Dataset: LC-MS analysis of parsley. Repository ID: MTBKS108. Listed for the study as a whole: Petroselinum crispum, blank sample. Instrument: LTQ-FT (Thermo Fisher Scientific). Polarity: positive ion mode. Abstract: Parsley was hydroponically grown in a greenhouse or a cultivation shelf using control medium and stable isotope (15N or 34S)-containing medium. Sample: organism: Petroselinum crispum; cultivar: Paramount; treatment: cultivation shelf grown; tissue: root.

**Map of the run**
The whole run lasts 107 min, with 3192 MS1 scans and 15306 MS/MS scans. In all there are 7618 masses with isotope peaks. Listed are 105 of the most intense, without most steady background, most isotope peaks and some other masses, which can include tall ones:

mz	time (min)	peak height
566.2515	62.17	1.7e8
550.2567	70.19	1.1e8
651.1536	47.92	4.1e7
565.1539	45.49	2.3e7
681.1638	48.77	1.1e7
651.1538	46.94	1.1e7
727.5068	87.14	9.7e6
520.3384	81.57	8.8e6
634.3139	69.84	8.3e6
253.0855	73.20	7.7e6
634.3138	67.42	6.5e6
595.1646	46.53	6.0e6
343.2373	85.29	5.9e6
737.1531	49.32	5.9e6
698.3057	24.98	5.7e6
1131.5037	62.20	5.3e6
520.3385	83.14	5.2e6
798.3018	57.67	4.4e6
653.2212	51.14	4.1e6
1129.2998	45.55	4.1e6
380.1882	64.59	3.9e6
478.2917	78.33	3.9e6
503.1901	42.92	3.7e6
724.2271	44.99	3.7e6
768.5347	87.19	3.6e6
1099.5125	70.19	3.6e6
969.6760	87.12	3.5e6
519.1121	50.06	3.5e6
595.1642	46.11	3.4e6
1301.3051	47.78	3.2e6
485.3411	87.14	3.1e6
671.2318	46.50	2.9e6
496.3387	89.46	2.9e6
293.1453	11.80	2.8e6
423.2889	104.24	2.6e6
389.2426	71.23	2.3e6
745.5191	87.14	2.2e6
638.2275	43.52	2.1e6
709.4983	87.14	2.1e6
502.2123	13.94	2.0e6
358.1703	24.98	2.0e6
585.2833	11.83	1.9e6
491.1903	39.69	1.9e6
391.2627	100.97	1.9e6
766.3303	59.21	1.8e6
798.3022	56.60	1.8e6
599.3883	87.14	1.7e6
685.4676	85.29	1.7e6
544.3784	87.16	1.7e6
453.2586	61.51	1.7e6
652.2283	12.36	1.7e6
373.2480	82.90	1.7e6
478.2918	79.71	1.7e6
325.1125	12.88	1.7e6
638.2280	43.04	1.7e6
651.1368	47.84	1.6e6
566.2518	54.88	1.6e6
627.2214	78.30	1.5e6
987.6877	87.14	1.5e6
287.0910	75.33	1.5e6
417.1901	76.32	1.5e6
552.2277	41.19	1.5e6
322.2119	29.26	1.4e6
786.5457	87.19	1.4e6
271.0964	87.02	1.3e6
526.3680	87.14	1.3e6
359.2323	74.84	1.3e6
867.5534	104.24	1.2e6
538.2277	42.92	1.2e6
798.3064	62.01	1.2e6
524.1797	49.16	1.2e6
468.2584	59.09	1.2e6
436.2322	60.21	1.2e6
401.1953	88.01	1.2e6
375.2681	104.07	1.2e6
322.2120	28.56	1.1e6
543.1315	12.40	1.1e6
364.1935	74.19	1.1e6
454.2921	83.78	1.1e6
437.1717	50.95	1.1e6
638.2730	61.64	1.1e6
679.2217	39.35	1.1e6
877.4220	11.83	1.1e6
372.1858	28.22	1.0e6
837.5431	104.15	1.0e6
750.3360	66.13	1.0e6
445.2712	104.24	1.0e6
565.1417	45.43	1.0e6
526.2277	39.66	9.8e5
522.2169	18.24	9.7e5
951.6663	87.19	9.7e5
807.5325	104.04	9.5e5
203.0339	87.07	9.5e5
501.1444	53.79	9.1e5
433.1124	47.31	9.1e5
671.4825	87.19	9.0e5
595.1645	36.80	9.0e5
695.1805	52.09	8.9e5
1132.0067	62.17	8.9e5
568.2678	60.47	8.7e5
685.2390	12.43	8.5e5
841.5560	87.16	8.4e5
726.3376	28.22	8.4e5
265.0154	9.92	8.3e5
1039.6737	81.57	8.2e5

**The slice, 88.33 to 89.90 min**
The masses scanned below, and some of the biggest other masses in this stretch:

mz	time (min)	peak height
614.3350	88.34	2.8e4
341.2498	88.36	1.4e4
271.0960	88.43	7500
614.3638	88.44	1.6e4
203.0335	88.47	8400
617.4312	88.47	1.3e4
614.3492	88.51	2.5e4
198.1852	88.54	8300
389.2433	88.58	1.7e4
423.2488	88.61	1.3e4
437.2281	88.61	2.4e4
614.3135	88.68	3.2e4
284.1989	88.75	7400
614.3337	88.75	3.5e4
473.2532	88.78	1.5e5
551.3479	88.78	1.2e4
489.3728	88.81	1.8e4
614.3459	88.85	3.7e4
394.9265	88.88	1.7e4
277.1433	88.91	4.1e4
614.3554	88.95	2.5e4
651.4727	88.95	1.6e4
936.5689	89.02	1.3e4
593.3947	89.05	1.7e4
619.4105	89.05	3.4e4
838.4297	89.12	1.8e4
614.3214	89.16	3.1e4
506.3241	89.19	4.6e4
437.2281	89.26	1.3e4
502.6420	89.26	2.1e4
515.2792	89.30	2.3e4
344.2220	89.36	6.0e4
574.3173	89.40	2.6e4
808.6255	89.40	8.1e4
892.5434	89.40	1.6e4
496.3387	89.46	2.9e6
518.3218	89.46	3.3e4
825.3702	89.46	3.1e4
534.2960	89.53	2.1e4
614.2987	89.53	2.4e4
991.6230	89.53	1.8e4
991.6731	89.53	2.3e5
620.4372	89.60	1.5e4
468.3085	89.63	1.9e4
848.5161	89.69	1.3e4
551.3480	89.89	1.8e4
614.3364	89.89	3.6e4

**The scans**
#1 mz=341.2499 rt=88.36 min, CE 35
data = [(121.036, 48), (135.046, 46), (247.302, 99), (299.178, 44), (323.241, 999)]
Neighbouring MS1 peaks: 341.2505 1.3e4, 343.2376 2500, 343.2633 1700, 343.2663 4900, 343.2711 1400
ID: Candidate ion formulas, none certain: C20H37O2S+ 0.09. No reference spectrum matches.

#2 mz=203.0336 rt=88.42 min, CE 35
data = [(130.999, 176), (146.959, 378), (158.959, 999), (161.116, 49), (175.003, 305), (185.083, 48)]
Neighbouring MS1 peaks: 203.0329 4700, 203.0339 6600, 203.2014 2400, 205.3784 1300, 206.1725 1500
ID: Likely inorganic or metal-containing ion. A better scan would help confirm this. The spectrum may be mixed.

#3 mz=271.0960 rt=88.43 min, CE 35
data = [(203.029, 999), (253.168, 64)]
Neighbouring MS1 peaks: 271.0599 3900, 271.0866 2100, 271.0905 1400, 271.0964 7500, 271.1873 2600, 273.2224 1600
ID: Tentative composition C16H15O4+. Some main peaks are unassigned, so the spectrum may be mixed. The spectrum may be mixed.

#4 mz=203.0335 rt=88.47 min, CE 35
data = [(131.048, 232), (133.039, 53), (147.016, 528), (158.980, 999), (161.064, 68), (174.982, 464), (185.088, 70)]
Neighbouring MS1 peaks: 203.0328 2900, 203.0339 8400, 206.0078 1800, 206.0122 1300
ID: Likely inorganic or metal-containing ion. A better scan would help confirm this.

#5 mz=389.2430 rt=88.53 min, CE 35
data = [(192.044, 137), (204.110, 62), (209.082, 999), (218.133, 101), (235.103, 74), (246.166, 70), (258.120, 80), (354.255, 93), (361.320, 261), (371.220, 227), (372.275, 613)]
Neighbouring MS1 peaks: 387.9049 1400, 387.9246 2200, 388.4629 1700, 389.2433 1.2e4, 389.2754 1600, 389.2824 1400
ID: Tentative composition C22H33N2O4+. Some main peaks are unassigned, so the spectrum may be mixed.

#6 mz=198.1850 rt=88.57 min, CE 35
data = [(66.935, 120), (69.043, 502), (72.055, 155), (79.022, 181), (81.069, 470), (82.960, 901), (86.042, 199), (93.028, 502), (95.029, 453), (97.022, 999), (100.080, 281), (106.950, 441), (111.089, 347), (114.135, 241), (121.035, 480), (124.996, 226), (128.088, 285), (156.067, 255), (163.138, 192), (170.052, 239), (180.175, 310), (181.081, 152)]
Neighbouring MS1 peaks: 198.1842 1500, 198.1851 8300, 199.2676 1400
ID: Tentative composition C12H24NO+. Some main peaks are unassigned, so the spectrum may be mixed.

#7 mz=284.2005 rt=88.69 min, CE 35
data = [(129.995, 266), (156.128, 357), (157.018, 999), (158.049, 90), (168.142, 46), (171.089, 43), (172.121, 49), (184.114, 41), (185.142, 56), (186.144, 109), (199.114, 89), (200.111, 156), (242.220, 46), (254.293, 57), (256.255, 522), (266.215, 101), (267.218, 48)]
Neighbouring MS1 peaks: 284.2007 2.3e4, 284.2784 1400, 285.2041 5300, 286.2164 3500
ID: Tentative composition C19H26NO+. A better scan would help confirm this. Some main peaks are unassigned, so the spectrum may be mixed.

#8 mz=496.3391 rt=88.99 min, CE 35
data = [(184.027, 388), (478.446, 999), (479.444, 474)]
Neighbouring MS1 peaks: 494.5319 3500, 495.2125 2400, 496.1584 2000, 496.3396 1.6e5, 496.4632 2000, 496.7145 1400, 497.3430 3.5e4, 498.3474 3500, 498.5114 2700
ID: Tentative composition C24H51NO7P+. A better scan would help confirm this. Some main peaks are unassigned, so the spectrum may be mixed.

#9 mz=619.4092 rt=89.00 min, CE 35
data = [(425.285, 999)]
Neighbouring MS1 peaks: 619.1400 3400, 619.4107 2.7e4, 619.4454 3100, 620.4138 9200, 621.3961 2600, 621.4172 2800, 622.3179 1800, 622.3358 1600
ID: Candidate ion formulas, none certain: C38H55N2O5+ 0.20. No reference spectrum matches.

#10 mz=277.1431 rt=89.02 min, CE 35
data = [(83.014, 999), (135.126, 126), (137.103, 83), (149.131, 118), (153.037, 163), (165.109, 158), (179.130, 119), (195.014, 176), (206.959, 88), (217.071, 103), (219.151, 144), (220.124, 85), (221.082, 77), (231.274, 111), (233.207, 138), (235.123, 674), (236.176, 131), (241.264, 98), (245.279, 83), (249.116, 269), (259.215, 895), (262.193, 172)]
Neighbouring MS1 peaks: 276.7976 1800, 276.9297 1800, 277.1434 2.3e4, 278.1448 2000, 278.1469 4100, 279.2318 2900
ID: Tentative composition C16H21O4+. Another ion of the same compound would help confirm this. Some main peaks are unassigned, so the spectrum may be mixed.

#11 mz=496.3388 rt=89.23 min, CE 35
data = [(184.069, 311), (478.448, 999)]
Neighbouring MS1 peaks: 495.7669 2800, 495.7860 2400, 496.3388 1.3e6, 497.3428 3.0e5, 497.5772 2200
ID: Tentative composition C24H51NO7P+. Some main peaks are unassigned, so the spectrum may be mixed.

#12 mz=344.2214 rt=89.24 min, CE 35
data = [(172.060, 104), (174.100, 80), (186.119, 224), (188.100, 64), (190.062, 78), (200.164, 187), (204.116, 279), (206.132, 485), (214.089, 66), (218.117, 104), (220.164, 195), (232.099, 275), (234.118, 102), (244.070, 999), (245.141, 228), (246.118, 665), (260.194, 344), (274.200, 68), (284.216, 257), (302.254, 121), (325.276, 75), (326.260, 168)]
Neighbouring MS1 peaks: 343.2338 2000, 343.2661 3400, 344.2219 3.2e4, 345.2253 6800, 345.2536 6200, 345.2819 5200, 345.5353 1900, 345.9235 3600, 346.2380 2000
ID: Tentative composition C21H30NO3+. A better scan would help confirm this. Some main peaks are unassigned, so the spectrum may be mixed.

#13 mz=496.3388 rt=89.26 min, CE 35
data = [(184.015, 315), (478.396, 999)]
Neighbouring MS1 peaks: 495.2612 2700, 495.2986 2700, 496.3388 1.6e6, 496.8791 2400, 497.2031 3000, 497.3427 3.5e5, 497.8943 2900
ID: Tentative composition C24H51NO7P+. A better scan would help confirm this. Some main peaks are unassigned, so the spectrum may be mixed.

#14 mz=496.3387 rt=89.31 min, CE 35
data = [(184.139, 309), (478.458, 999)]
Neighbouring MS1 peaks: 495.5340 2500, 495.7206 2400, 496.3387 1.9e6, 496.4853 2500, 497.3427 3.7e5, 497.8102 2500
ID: Tentative composition C24H51NO7P+. A better scan would help confirm this. Some main peaks are unassigned, so the spectrum may be mixed.

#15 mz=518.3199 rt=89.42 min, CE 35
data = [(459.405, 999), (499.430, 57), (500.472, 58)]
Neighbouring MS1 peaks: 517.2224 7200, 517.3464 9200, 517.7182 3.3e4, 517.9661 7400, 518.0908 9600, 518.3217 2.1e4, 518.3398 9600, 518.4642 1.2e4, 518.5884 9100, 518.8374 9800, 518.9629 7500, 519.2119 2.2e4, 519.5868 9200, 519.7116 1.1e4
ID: This mass peaks at the same time as that of scan 8, and together they fit one molecule, C24H50NO7P, as [M+H]+ there and [M+Na]+ here. The ion is then C24H50NNaO7P+.

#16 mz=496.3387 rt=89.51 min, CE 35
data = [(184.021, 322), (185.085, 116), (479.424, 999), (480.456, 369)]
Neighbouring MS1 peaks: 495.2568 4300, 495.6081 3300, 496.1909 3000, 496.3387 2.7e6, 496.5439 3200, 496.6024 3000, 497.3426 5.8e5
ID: Tentative composition C24H51NO7P+. A better scan would help confirm this. Some main peaks are unassigned, so the spectrum may be mixed.

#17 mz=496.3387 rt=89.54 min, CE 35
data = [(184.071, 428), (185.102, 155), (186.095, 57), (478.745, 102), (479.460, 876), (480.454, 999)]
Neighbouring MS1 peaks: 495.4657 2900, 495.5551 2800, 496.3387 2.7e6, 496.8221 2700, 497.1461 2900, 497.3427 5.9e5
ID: Tentative composition C24H51NO7P+. A better scan would help confirm this. Some main peaks are unassigned, so the spectrum may be mixed.

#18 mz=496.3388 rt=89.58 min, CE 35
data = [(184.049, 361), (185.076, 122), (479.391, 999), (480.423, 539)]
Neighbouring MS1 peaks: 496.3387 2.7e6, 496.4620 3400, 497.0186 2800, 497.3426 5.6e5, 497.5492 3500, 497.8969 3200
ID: Tentative composition C24H51NO7P+. A better scan would help confirm this. Some main peaks are unassigned, so the spectrum may be mixed.

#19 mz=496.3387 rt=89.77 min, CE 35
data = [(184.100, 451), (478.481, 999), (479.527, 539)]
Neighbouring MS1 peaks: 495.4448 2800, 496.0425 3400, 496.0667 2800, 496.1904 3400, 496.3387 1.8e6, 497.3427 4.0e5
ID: Tentative composition C24H51NO7P+. A better scan would help confirm this. Some main peaks are unassigned, so the spectrum may be mixed.

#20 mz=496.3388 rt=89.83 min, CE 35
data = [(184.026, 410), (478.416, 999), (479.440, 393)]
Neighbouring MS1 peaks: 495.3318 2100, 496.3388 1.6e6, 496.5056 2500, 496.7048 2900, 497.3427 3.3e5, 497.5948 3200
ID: Tentative composition C24H51NO7P+. A better scan would help confirm this. Some main peaks are unassigned, so the spectrum may be mixed.

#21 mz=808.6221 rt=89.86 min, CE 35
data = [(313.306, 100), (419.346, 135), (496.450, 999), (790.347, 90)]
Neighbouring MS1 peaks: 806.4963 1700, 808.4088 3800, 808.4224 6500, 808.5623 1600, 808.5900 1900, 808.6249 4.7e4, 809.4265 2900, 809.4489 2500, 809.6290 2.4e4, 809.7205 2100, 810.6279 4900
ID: A weak lead: PE 42:3, C47H88NO8P, [M+H-H2O]+.
Fragment ions: 496.450 C34H58NO+

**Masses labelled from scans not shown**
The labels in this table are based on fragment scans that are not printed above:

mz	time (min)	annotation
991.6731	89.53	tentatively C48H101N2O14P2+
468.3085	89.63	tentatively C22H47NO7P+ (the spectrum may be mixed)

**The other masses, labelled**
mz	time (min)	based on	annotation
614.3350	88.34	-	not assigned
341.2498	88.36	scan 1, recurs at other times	not assigned (perhaps background, or a peak's tail)
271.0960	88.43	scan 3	tentatively C16H15O4+ (the spectrum may be mixed)
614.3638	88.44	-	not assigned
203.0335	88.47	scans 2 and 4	probably an inorganic or metal-containing ion
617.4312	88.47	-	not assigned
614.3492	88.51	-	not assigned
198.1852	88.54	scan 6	tentatively C12H24NO+ (the spectrum may be mixed)
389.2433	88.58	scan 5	tentatively C22H33N2O4+ (the spectrum may be mixed)
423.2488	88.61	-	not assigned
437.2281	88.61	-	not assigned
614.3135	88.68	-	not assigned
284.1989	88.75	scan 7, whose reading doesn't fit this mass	not assigned
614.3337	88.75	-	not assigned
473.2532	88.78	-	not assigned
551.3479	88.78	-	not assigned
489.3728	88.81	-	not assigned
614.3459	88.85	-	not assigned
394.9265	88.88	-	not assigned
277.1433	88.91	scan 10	tentatively C16H21O4+ (the spectrum may be mixed)
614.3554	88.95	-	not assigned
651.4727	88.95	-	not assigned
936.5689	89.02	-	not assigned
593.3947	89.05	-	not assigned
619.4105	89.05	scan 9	not assigned
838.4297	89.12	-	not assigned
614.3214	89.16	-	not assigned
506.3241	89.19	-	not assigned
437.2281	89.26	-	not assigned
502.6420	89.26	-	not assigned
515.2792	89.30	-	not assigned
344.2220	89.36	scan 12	tentatively C21H30NO3+ (the spectrum may be mixed)
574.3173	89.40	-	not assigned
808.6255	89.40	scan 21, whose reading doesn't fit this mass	not assigned
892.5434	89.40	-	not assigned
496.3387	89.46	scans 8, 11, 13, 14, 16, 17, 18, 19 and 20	tentatively C24H51NO7P+ (the spectrum may be mixed), which with 518.3218 and 534.2960 fits [M+H]+ of C24H50NO7P
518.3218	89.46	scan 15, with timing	probably [M+Na]+ of the molecule that gives 496.3387 (tentatively C24H50NO7P)
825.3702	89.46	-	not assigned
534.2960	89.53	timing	probably [M+K]+ of the molecule that gives 496.3387 (tentatively C24H50NO7P)
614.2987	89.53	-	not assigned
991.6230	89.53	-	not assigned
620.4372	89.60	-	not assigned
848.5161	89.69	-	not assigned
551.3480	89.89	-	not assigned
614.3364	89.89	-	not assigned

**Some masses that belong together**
- At 89.46 min, 3 masses probably come from one molecule, C24H50NO7P: 496.3387 [M+H]+, 518.3218 [M+Na]+ and 534.2960 [M+K]+.